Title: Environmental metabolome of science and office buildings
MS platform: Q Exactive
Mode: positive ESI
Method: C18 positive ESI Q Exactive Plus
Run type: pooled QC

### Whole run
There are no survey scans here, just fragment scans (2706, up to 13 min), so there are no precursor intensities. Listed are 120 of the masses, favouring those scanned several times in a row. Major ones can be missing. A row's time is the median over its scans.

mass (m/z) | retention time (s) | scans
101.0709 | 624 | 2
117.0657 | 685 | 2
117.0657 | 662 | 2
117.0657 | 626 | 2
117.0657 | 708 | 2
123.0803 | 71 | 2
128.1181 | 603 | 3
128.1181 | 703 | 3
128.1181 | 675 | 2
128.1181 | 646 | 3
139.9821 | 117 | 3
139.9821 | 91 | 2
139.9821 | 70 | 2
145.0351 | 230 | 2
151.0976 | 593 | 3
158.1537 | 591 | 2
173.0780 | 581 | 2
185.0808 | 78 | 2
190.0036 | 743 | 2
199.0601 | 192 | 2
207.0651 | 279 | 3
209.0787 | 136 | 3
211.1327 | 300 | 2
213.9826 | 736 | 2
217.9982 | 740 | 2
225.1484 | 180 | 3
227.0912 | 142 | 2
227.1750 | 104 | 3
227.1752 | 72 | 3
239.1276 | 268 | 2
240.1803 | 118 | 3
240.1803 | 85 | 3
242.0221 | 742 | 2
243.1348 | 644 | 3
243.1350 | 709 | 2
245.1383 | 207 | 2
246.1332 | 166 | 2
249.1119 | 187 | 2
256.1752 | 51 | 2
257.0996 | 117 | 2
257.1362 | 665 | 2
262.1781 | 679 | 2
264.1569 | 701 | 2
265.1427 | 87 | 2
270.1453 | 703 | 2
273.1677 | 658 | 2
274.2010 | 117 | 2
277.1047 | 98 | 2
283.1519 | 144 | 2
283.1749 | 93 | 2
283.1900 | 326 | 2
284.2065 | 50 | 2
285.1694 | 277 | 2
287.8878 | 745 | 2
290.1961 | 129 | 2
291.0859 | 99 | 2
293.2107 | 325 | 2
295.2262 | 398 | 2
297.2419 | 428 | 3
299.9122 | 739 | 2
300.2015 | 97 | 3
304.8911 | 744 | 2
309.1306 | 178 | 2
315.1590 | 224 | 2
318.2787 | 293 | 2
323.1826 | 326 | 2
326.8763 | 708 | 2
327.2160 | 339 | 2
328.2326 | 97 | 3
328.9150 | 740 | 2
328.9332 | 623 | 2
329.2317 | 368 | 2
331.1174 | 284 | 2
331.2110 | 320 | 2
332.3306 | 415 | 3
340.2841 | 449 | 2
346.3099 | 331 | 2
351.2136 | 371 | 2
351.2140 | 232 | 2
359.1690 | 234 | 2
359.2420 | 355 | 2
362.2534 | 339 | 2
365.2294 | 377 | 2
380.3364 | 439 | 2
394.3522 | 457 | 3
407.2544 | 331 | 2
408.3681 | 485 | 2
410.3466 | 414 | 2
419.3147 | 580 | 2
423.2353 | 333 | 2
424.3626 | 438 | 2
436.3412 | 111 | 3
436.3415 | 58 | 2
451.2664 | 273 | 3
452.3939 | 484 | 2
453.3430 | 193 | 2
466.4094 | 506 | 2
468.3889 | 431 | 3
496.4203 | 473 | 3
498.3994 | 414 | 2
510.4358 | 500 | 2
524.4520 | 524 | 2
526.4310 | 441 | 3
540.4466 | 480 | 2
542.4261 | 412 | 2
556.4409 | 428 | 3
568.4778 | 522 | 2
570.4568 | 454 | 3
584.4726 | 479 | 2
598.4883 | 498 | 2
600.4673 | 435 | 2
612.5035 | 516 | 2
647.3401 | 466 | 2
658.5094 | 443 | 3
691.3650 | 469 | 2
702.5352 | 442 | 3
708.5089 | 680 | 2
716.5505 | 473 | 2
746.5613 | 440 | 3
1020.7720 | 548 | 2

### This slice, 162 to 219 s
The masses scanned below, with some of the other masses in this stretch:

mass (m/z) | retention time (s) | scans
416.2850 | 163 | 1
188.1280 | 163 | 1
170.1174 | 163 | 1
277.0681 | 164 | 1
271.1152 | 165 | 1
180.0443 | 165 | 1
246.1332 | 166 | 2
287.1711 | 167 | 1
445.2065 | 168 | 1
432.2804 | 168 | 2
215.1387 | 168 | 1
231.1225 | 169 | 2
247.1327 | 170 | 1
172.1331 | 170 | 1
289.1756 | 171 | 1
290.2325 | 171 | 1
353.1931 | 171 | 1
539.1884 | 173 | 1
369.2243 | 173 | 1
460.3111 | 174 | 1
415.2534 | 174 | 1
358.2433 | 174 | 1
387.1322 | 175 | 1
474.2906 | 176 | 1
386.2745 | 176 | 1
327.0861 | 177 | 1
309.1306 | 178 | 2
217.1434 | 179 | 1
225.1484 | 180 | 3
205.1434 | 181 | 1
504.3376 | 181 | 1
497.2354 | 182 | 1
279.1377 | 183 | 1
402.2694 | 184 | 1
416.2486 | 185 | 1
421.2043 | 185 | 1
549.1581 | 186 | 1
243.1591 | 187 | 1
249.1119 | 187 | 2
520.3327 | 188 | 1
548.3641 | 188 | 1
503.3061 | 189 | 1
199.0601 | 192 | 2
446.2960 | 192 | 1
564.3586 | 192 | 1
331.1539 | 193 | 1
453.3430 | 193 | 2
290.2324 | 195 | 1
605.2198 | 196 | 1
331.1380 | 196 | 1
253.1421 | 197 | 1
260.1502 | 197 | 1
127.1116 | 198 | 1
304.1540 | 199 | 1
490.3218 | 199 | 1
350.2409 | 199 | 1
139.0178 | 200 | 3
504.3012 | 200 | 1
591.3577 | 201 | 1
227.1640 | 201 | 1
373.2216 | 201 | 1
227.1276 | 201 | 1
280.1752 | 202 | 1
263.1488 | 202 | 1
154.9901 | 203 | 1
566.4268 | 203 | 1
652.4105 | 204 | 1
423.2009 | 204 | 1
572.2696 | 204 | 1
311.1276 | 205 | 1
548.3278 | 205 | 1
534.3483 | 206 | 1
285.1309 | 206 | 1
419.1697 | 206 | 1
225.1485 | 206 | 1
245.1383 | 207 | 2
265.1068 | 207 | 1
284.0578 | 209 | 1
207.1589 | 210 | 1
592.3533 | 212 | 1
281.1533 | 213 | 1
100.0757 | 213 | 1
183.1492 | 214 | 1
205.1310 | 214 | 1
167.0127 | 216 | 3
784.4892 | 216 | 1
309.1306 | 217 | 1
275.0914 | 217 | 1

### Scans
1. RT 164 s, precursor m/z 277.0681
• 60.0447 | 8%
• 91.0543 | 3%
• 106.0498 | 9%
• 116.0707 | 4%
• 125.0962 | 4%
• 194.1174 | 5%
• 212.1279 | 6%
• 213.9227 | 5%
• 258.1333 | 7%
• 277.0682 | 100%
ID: Ion formula C12H14NaO6+; adduct and structure open. This ion alone may not settle the call.

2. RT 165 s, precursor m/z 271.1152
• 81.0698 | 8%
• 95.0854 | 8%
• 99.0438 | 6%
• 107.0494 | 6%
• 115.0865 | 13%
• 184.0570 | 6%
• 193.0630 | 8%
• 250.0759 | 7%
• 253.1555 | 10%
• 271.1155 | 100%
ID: Small ions: 115.0865 C5H11N2O+, 107.0494 C7H7O+, 99.0438 C5H7O2+, 95.0854 C7H11+, 81.0698 C6H9+. Formula: undetermined. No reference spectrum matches.

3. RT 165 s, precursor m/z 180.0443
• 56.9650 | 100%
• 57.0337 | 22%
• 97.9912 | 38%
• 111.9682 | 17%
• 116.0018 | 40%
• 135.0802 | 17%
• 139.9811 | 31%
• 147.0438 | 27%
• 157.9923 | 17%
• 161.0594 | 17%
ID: Small ions: 57.0337 C3H5O+. Formula: undetermined. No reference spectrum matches.

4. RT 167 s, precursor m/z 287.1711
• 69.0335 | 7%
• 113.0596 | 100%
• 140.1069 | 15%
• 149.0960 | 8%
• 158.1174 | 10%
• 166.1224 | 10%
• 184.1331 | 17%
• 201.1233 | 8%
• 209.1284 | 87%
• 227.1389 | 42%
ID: Small ions: 166.1224 C10H16NO+, 158.1174 C8H16NO2+, 149.0960 C10H13O+, 140.1069 C8H14NO+, 113.0596 C6H9O2+, 69.0335 C4H5O+. Candidate ion formulas, none certain: C12H23N4O4+ 0.42. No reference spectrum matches.

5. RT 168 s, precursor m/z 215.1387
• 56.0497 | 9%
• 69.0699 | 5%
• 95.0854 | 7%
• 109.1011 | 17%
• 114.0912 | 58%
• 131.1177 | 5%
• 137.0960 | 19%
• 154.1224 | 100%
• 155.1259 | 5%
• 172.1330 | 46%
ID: [M+H]+ of C10H18N2O3, probably Dethiobiotin, CC1NC(=O)NC1CCCCCC(=O)O. (p = 0.76).
Annotated peaks:
- 56.0497 = C3H6N+
- 69.0699 = C5H9+
- 95.0854 = C7H11+
- 109.1011 = C8H13+
- 114.0912 = C6H12NO+
- 131.1177 = C6H15N2O+ (loss of C4H4O2)
- 137.0960 = C9H13O+ (loss of CH6N2O2)
- 154.1224 = C9H16NO+ (loss of CH3NO2)
- 172.1330 = C9H18NO2+ (loss of HNCO)
Chance of each structure for C10H18N2O3 [M+H]+:
- 76% Dethiobiotin, CC1NC(=O)NC1CCCCCC(=O)O
- 24% something else

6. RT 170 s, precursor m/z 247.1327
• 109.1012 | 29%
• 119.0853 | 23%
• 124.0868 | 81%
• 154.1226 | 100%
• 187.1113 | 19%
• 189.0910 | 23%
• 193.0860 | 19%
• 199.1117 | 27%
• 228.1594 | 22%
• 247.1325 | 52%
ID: Ion formula C15H19O3+; adduct and structure open. (p = 0.99).
Annotated peaks:
- 109.1012 = C8H13+
- 119.0853 = C9H11+
- 187.1113 = C13H15O+ (loss of C2H4O2)
- 189.0910 = C12H13O2+ (loss of C3H6O)
- 193.0860 = C11H13O3+ (loss of C4H6)
- 199.1117 = C14H15O+ (loss of CH4O2)
- 247.1325 = precursor

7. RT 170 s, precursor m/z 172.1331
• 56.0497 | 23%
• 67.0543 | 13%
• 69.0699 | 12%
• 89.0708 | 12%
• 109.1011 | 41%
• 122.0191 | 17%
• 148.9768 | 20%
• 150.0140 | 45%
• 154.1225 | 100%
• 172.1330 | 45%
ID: C9H18NO2+; most likely C9H17NO2 as [M+H]+. No structure assigned. (p = 0.79).
Annotated peaks:
- 56.0497 = C3H6N+
- 67.0543 = C5H7+
- 69.0699 = C5H9+
- 109.1011 = C8H13+ (loss of CH5NO2)
- 154.1225 = C9H16NO+ (loss of H2O)
- 172.1330 = precursor

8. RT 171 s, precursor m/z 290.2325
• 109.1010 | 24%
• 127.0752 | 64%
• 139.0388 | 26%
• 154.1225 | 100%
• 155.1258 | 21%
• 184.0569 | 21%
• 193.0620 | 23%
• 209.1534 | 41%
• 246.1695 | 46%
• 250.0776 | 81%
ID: Formula: undetermined. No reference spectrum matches.

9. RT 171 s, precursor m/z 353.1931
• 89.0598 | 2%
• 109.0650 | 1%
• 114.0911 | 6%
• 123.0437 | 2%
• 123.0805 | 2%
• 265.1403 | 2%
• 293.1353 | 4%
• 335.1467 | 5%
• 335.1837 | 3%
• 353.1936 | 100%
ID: Tentative composition C17H30NaO6+. A better scan would help confirm this. (p = 0.81).
Annotated peaks:
- 89.0598 = C4H9O2+
- 109.0650 = C7H9O+
- 123.0437 = C7H7O2+
- 123.0805 = C8H11O+
- 265.1403 = C13H22NaO4+ (loss of C4H8O2)
- 293.1353 = C14H22NaO5+ (loss of C3H8O)
- 335.1837 = C17H28NaO5+ (loss of H2O)
- 353.1936 = precursor

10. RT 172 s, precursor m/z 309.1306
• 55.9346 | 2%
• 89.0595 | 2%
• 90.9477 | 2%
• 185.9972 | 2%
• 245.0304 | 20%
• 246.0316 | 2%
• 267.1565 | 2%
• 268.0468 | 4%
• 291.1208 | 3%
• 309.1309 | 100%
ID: Tentative composition C14H22NaO6+. A better scan would help confirm this.

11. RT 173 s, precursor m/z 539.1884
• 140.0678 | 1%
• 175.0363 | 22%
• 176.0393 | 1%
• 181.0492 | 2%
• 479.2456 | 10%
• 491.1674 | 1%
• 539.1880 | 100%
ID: C27H32NaO10+; most likely C27H32O10 as [M+Na]+. No structure assigned. (p = 0.74).
Annotated peaks:
- 175.0363 = C8H8NaO3+
- 181.0492 = C9H9O4+
- 491.1674 = C26H28NaO8+ (loss of CH4O2)
- 539.1880 = precursor
Chance of each structure for C27H32O10 [M+Na]+:
- 24% COc1cc(C(O)C(CO)Oc2ccc(C(O)C(CO)c3ccc(O)c(OC)c3)cc2OC)ccc1O
- 76% something else

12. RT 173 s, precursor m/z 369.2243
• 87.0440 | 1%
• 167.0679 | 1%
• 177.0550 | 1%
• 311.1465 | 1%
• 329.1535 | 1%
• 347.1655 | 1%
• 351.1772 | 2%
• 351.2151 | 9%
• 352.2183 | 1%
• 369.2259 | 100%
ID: C18H34NaO6+; most likely C18H34O6 as [M+Na]+. No structure assigned.

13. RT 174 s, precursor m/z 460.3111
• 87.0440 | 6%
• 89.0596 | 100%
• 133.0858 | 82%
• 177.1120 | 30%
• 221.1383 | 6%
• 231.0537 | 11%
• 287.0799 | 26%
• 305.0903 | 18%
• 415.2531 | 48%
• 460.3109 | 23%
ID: Tentatively PEG-10EO, CCOCCOCCOCCOCCOCCOCCOCCOCCOCCO (C20H42O10, [M+NH4]+). (p = 0.54). Likely class: Organooxygen compounds.
Annotated peaks:
- 87.0440 = C4H7O2+
- 89.0596 = C4H9O2+
- 133.0858 = C6H13O3+
- 177.1120 = C8H17O4+
- 221.1383 = C10H21O5+
- 415.2531 = C18H39O10+ (loss of C2H7N)
- 460.3109 = precursor
Chance of each structure for C20H42O10 [M+NH4]+:
- 54% PEG-10EO, CCOCCOCCOCCOCCOCCOCCOCCOCCOCCO
- 46% something else

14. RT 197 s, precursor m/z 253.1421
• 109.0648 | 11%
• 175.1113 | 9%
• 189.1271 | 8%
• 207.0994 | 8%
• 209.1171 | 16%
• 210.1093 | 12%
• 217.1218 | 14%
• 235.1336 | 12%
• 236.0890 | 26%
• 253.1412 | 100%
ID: Mass differences fit 2 H2O to 217.1218, C2H6O to 207.0994, CH2O2 + H2O to 189.1271. Small ions: 109.0648 C7H9O+. Formula: undetermined. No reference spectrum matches.

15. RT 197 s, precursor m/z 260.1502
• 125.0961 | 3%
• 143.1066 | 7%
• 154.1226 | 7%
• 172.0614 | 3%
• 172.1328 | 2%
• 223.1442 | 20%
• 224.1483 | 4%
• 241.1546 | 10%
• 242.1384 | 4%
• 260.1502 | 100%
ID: Tentative composition C13H18N5O+. The call may need more than this one scan.

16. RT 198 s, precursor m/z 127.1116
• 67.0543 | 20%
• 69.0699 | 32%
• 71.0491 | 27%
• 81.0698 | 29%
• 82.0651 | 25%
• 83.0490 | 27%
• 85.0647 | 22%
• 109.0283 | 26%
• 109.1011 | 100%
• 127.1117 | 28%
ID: C8H15O+; most likely C8H14O as [M+H]+. No structure assigned. (p = 0.75).
Annotated peaks:
- 67.0543 = C5H7+ (loss of C3H8O)
- 69.0699 = C5H9+ (loss of C3H6O)
- 71.0491 = C4H7O+ (loss of C4H8)
- 81.0698 = C6H9+ (loss of C2H6O)
- 83.0490 = C5H7O+ (loss of C3H8)
- 85.0647 = C5H9O+ (loss of C3H6)
- 109.1011 = C8H13+ (loss of H2O)
- 127.1117 = precursor
Chance of each structure for C8H14O [M+H]+:
- 9% sulcatone, CC(=O)CCC=C(C)C
- 5% 5-Methyl-5-hepten-2-one, CC=C(C)CCC(C)=O
- 5% 4,5-dimethylhex-4-en-2-one, CC(=O)CC(C)=C(C)C
- 3% 5-Octen-2-one, CCC=CCCC(C)=O
- 78% something else

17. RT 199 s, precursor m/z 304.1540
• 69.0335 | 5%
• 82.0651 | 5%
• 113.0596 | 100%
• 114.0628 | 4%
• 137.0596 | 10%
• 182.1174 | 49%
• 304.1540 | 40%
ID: Tentatively Cocaine, COC(=O)C1C(OC(=O)c2ccccc2)CC2CCC1N2C or a related isomer (C17H21NO4, [M+H]+). (p = 0.65).
Annotated peaks:
- 69.0335 = C4H5O+
- 82.0651 = C5H8N+
- 113.0596 = C6H9O2+
- 137.0596 = C8H9O2+
- 182.1174 = C10H16NO2+
- 304.1540 = precursor
Chance of each structure for C17H21NO4 [M+H]+:
- 43% Cocaine, COC(=O)C1C(OC(=O)c2ccccc2)CC2CCC1N2C
- 10% COC(=O)C12CCC(CC(OC(=O)c3ccccc3)C1)N2C
- 8% CCOC(=O)C1C2CCC(CC1OC(=O)c1ccccc1)N2
- 39% something else

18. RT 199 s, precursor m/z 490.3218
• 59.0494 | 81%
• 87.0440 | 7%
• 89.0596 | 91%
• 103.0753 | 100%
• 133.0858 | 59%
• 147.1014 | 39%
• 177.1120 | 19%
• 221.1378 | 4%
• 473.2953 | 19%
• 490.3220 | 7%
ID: [M+NH4]+ of C21H44O11, probably COCCOCCOCCOCCOCCOCCOCCOCCOCCOCCO. (p = 0.73).
Annotated peaks:
- 59.0494 = C3H7O+
- 87.0440 = C4H7O2+
- 89.0596 = C4H9O2+
- 103.0753 = C5H11O2+ from *CCOCCOC
- 133.0858 = C6H13O3+
- 147.1014 = C7H15O3+ from *CCOCCOCCOC
- 177.1120 = C8H17O4+
- 473.2953 = C21H45O11+ (loss of NH3)
- 490.3220 = precursor
Chance of each structure for C21H44O11 [M+NH4]+:
- 73% COCCOCCOCCOCCOCCOCCOCCOCCOCCOCCO
- 27% something else

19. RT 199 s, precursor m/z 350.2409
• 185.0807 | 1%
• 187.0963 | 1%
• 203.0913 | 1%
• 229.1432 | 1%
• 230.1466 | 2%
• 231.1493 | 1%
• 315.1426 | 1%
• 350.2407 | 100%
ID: C17H33N3NaO3+; most likely C17H33N3O3 as [M+Na]+. No structure assigned. This ion alone may not settle the call. (p = 0.70).
Annotated peaks:
- 230.1466 = C8H21N3NaO3+
- 350.2407 = precursor

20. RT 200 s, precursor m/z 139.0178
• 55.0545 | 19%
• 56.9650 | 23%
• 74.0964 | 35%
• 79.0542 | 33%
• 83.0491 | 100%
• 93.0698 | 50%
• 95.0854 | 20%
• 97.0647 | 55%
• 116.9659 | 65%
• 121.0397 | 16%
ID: Small ions: 55.0545 C4H7+. Formula: undetermined. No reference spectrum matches.

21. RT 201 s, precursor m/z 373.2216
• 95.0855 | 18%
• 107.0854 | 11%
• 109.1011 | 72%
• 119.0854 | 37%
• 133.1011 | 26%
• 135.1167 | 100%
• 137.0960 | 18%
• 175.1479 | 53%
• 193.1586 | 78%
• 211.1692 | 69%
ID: C19H33O7+; most likely C19H32O7 as [M+H]+. No structure assigned. (p = 0.98).
Annotated peaks:
- 95.0855 = C7H11+
- 107.0854 = C8H11+
- 109.1011 = C8H13+
- 119.0854 = C9H11+
- 133.1011 = C10H13+
- 135.1167 = C10H15+
- 137.0960 = C9H13O+
- 175.1479 = C13H19+
- 193.1586 = C13H21O+
- 211.1692 = C13H23O2+
Chance of each structure for C19H32O7 [M+H]+:
- 12% CC1=CC(=O)CC(C)(C)C1CCC(C)OC1OC(CO)C(O)C(O)C1O
- 88% something else

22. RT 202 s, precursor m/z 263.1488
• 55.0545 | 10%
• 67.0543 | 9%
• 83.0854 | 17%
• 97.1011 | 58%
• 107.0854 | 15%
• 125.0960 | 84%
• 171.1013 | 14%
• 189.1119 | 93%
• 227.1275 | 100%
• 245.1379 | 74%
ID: C12H22O6, [M+H]+: MG 9:1;O2 or an isomer (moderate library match). The places of the oxygens and of any double bond are not determined.
Annotated peaks:
- 55.0545 = C4H7+
- 67.0543 = C5H7+
- 83.0854 = C6H11+
- 97.1011 = C7H13+
- 107.0854 = C8H11+
- 125.0960 = C8H13O+
- 171.1013 = C9H15O3+ (loss of C3H8O3)
- 189.1119 = C9H17O4+ (loss of C3H6O2)
- 227.1275 = C12H19O4+ (loss of 2 H2O)
- 245.1379 = C12H21O5+ (loss of H2O)

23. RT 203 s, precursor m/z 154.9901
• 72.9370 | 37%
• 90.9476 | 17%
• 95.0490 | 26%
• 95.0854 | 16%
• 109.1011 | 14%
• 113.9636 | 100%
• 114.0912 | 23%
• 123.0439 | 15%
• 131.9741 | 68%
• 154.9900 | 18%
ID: Probably not a sample metabolite as such: iron adduct ion, FeC4H7N2O+. (p = 0.89)

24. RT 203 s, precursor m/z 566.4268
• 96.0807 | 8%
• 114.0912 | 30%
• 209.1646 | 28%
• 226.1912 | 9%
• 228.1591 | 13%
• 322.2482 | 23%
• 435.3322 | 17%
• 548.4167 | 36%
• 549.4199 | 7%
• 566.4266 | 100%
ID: Tentatively O=C1CCCCCNC(=O)CCCCCNC(=O)CCCCCNC(=O)CCCCCNC(=O)CCCCCN1 (C30H55N5O5, [M+H]+). (p = 0.58).
Annotated peaks:
- 96.0807 = C6H10N+
- 114.0912 = C6H12NO+
- 209.1646 = C12H21N2O+
- 226.1912 = C12H24N3O+
- 228.1591 = C12H22NO3+
- 322.2482 = C18H32N3O2+
- 435.3322 = C24H43N4O3+
- 548.4167 = C30H54N5O4+ (loss of H2O)
- 566.4266 = precursor
Chance of each structure for C30H55N5O5 [M+H]+:
- 58% O=C1CCCCCNC(=O)CCCCCNC(=O)CCCCCNC(=O)CCCCCNC(=O)CCCCCN1
- 42% something else

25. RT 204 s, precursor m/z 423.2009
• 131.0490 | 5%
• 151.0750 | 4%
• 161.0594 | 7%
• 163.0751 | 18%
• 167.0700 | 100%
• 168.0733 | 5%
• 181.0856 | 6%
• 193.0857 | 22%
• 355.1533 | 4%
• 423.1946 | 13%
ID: Tentatively 5,5'-Dimethoxysecoisolariciresinol, COc1cc(CC(CO)C(CO)Cc2cc(OC)c(O)c(OC)c2)cc(OC)c1O (C22H30O8, [M+H]+). (p = 0.56).
Annotated peaks:
- 131.0490 = C9H7O+
- 151.0750 = C9H11O2+
- 161.0594 = C10H9O2+
- 163.0751 = C10H11O2+
- 167.0700 = C9H11O3+
- 181.0856 = C10H13O3+
- 193.0857 = C11H13O3+
- 355.1533 = C21H23O5+
Chance of each structure for C22H30O8 [M+H]+:
- 56% 5,5'-Dimethoxysecoisolariciresinol, COc1cc(CC(CO)C(CO)Cc2cc(OC)c(O)c(OC)c2)cc(OC)c1O
- 4% COc1cc(CC(O)C(O)CC(O)CCc2cc(OC)c(O)c(OC)c2)ccc1O
- 40% something else

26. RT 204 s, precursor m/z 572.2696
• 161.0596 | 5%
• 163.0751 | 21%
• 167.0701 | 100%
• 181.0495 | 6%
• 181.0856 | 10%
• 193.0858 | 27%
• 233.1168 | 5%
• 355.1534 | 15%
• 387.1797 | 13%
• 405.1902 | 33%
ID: Tentatively Ssioriside, COc1cc(CC(CO)C(COC2OCC(O)C(O)C2O)Cc2cc(OC)c(O)c(OC)c2)cc(OC)c1O or a related isomer (C27H38O12, [M+NH4]+). (p = 0.69).
Annotated peaks:
- 161.0596 = C10H9O2+
- 163.0751 = C10H11O2+
- 167.0701 = C9H11O3+
- 181.0495 = C9H9O4+
- 181.0856 = C10H13O3+
- 193.0858 = C11H13O3+
- 233.1168 = C14H17O3+
- 405.1902 = C22H29O7+

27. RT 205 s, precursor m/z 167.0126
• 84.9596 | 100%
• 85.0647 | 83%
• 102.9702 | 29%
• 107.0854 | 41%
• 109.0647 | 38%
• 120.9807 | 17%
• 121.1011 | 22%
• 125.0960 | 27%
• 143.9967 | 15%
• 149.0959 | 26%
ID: Likely inorganic or metal-containing ion. A better scan would help confirm this. (p = 0.78)

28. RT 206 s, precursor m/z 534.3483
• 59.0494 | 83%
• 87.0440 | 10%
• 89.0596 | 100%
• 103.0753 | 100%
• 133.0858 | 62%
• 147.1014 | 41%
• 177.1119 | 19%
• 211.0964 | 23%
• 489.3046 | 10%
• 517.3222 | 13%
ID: [M+NH4]+ of C23H48O12, probably COCCOCCOCCOCCOCCOCCOCCOCCOCCOCCOCCO. (p = 0.71).
Annotated peaks:
- 59.0494 = C3H7O+
- 87.0440 = C4H7O2+
- 89.0596 = C4H9O2+
- 103.0753 = C5H11O2+ from *CCOCCOC
- 133.0858 = C6H13O3+
- 147.1014 = C7H15O3+ from *CCOCCOCCOC
- 177.1119 = C8H17O4+
- 211.0964 = C11H15O4+
- 517.3222 = C23H49O12+ (loss of NH3)
Chance of each structure for C23H48O12 [M+NH4]+:
- 71% COCCOCCOCCOCCOCCOCCOCCOCCOCCOCCOCCO
- 29% something else

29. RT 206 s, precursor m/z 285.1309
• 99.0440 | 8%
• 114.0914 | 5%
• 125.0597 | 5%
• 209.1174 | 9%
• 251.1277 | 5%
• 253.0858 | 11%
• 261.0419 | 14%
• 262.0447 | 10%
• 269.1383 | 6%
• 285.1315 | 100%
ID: Elutes with scan 22, and the two masses fit one molecule, C12H22O6, as [M+H]+ there and [M+Na]+ here. The ion is then C12H22NaO6+.
Annotated peaks:
- 99.0440 = C5H7O2+
- 125.0597 = C7H9O2+
- 209.1174 = C12H17O3+
- 285.1315 = precursor

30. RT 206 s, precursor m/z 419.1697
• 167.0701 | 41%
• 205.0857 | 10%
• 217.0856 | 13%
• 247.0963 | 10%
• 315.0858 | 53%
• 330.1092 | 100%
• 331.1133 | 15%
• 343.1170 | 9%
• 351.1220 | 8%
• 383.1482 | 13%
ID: Likely syringaresinol, COc1cc(C2OCC3C(c4cc(OC)c(O)c(OC)c4)OCC23)cc(OC)c1O or a close isomer (C22H26O8, [M+H]+). (p = 0.80).
Annotated peaks:
- 167.0701 = C9H11O3+
- 205.0857 = C12H13O3+
- 217.0856 = C13H13O3+
- 247.0963 = C14H15O4+
- 315.0858 = C17H15O6+
- 330.1092 = C18H18O6+•
- 343.1170 = C19H19O6+ (loss of C3H8O2)
- 351.1220 = C21H19O5+
- 383.1482 = C22H23O6+ (loss of 2 H2O)
Chance of each structure for C22H26O8 [M+H]+:
- 43% syringaresinol, COc1cc(C2OCC3C(c4cc(OC)c(O)c(OC)c4)OCC23)cc(OC)c1O
- 57% something else

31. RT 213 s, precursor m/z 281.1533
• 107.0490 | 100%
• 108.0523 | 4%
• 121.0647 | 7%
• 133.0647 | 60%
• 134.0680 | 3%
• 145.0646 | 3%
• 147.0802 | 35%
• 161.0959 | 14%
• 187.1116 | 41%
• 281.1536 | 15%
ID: Ion formula C19H21O2+; adduct and structure open. (p = 0.98).
Annotated peaks:
- 107.0490 = C7H7O+
- 121.0647 = C8H9O+
- 133.0647 = C9H9O+
- 147.0802 = C10H11O+
- 161.0959 = C11H13O+
- 187.1116 = C13H15O+ (loss of C6H6O)
- 281.1536 = precursor

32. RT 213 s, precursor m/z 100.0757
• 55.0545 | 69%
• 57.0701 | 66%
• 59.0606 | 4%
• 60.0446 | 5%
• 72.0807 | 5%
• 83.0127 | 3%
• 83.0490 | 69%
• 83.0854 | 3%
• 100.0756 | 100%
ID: Ion formula C5H10NO+; adduct and structure open. (p = 1.00).
Annotated peaks:
- 55.0545 = C4H7+ (loss of CH3NO)
- 57.0701 = C4H9+ (loss of HNCO)
- 60.0446 = C2H6NO+ (loss of C3H4)
- 72.0807 = C4H10N+ (loss of CO)
- 83.0490 = C5H7O+ (loss of NH3)
- 100.0756 = precursor

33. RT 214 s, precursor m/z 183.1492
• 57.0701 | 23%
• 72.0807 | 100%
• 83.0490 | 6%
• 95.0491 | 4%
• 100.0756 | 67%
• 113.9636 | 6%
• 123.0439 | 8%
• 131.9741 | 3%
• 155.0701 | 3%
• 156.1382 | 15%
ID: Ion formula C10H19N2O+; adduct and structure open. (p = 1.00).
Annotated peaks:
- 57.0701 = C4H9+
- 72.0807 = C4H10N+
- 83.0490 = C5H7O+
- 95.0491 = C6H7O+ (loss of C4H12N2)
- 100.0756 = C5H10NO+ (loss of C5H9N)
- 156.1382 = C9H18NO+ (loss of HCN)

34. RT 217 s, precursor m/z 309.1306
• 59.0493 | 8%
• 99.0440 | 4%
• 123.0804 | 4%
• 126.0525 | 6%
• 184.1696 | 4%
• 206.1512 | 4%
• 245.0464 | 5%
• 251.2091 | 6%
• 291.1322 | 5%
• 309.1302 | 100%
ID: Ion formula C14H22NaO6+; adduct and structure open. This ion alone may not settle the call. (p = 0.91).
Annotated peaks:
- 59.0493 = C3H7O+
- 99.0440 = C5H7O2+
- 123.0804 = C8H11O+
- 309.1302 = precursor

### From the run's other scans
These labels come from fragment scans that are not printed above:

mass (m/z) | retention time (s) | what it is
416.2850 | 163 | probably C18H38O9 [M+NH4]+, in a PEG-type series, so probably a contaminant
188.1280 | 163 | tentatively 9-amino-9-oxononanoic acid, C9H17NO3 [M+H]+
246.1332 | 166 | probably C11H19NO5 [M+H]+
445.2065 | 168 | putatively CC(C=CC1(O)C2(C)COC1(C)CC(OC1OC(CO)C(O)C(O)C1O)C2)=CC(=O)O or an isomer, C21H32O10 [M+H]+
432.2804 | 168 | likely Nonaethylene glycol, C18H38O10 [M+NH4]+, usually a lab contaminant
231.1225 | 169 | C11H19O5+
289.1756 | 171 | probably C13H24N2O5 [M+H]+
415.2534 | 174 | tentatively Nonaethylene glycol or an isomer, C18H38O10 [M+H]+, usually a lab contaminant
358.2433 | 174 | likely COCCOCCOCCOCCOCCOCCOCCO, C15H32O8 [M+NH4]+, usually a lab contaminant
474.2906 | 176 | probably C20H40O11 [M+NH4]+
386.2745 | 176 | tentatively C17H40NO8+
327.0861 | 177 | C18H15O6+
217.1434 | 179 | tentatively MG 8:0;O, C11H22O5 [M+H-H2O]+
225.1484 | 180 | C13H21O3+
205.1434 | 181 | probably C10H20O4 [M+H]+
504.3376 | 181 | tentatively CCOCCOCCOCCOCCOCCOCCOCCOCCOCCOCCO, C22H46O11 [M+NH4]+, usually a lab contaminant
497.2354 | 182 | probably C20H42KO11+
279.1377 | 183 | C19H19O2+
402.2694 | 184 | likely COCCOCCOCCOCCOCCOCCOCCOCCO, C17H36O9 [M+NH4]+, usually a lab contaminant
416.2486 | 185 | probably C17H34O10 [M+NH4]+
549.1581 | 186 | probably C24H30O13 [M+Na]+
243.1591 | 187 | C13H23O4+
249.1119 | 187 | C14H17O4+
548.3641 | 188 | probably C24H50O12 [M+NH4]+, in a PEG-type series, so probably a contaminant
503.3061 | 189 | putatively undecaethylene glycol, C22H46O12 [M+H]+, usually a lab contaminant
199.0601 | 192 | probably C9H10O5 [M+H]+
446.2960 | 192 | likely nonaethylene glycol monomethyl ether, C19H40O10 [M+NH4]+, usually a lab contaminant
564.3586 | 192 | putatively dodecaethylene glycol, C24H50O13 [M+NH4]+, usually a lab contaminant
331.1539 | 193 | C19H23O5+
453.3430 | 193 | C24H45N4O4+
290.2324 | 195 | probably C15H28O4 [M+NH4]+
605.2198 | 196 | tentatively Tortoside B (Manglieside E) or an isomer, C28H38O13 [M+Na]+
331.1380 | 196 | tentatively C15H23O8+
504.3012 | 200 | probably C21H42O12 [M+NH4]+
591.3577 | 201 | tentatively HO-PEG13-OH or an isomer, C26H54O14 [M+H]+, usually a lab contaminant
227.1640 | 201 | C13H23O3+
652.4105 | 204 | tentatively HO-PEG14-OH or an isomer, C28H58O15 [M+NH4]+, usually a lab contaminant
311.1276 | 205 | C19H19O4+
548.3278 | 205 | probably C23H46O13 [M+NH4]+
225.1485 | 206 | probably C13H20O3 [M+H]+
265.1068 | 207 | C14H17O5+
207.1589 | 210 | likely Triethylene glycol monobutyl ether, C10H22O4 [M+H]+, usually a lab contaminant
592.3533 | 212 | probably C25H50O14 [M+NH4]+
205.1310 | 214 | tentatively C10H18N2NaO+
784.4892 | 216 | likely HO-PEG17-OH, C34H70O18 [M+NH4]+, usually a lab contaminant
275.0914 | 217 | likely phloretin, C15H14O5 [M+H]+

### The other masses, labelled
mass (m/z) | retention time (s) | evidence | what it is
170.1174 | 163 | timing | probably [M+H-H2O]+ of the molecule that gives 188.1280 (tentatively 9-amino-9-oxononanoic acid)
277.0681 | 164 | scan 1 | probably C12H14NaO6+
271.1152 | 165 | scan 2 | unassigned
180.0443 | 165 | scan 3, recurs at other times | unassigned (perhaps background, or a peak's tail)
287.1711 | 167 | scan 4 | unassigned
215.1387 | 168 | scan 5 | likely Dethiobiotin, C10H18N2O3 [M+H]+
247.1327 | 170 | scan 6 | C15H19O3+
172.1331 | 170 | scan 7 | probably C9H17NO2 [M+H]+
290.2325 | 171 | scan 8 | unassigned
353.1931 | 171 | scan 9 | tentatively C17H30NaO6+
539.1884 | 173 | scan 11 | probably C27H32O10 [M+Na]+
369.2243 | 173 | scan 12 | probably C18H34O6 [M+Na]+
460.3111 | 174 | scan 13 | tentatively PEG-10EO, C20H42O10 [M+NH4]+, usually a lab contaminant
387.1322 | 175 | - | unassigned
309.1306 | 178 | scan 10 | tentatively C14H22NaO6+
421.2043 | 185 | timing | probably [M+Na]+ of the molecule that gives 416.2486 (C17H34O10)
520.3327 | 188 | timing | probably [M+NH4]+ of the molecule that gives 503.3061 (putatively undecaethylene glycol), usually a lab contaminant
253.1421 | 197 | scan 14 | unassigned
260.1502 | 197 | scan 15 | tentatively C13H18N5O+
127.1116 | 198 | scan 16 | probably C8H14O [M+H]+
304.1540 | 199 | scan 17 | tentatively Cocaine or an isomer, C17H21NO4 [M+H]+
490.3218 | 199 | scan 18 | likely COCCOCCOCCOCCOCCOCCOCCOCCOCCOCCO, C21H44O11 [M+NH4]+, usually a lab contaminant
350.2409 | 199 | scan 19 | probably C17H33N3O3 [M+Na]+
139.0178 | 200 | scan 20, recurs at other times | unassigned (perhaps background, or a peak's tail)
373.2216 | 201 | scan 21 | probably C19H32O7 [M+H]+
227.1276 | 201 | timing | probably [M+H-2H2O]+ of the molecule that gives 263.1488 (tentatively MG 9:1;O2 or an isomer)
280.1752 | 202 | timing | probably [M+NH4]+ of the molecule that gives 263.1488 (tentatively MG 9:1;O2 or an isomer)
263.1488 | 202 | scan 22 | tentatively MG 9:1;O2 or an isomer, C12H22O6 [M+H]+
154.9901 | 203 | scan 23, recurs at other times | probably an iron adduct ion (perhaps background, or a peak's tail)
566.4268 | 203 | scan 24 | tentatively O=C1CCCCCNC(=O)CCCCCNC(=O)CCCCCNC(=O)CCCCCNC(=O)CCCCCN1, C30H55N5O5 [M+H]+, usually a lab contaminant
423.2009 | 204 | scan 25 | tentatively 5,5'-Dimethoxysecoisolariciresinol, C22H30O8 [M+H]+
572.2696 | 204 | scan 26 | tentatively Ssioriside or an isomer, C27H38O12 [M+NH4]+
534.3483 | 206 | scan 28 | likely COCCOCCOCCOCCOCCOCCOCCOCCOCCOCCOCCO, C23H48O12 [M+NH4]+, usually a lab contaminant
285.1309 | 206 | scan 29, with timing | probably [M+Na]+ of the molecule that gives 263.1488 (tentatively MG 9:1;O2 or an isomer)
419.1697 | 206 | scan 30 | likely syringaresinol or an isomer, C22H26O8 [M+H]+
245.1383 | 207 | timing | probably [M+H-H2O]+ of the molecule that gives 263.1488 (tentatively MG 9:1;O2 or an isomer)
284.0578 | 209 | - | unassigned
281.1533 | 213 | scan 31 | C19H21O2+
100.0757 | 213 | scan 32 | C5H10NO+
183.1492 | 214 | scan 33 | C10H19N2O+
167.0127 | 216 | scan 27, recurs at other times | probably an inorganic or metal-containing ion (perhaps background, or a peak's tail)
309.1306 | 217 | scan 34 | probably C14H22NaO6+

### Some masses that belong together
- At 163 s, 2 masses probably come from one molecule, tentatively 9-amino-9-oxononanoic acid (C9H17NO3): 188.1280 [M+H]+ and 170.1174 [M+H-H2O]+.
- At 185 s, 2 masses probably come from one molecule, C17H34O10: 416.2486 [M+NH4]+ and 421.2043 [M+Na]+.
- At 189 s, 2 masses probably come from one molecule, putatively undecaethylene glycol (C22H46O12), usually a lab contaminant: 503.3061 [M+H]+ and 520.3327 [M+NH4]+.
- At 202 s, 5 masses probably come from one molecule, tentatively MG 9:1;O2 or an isomer (C12H22O6): 263.1488 [M+H]+, 285.1309 [M+Na]+, 280.1752 [M+NH4]+, 245.1383 [M+H-H2O]+ and 227.1276 [M+H-2H2O]+.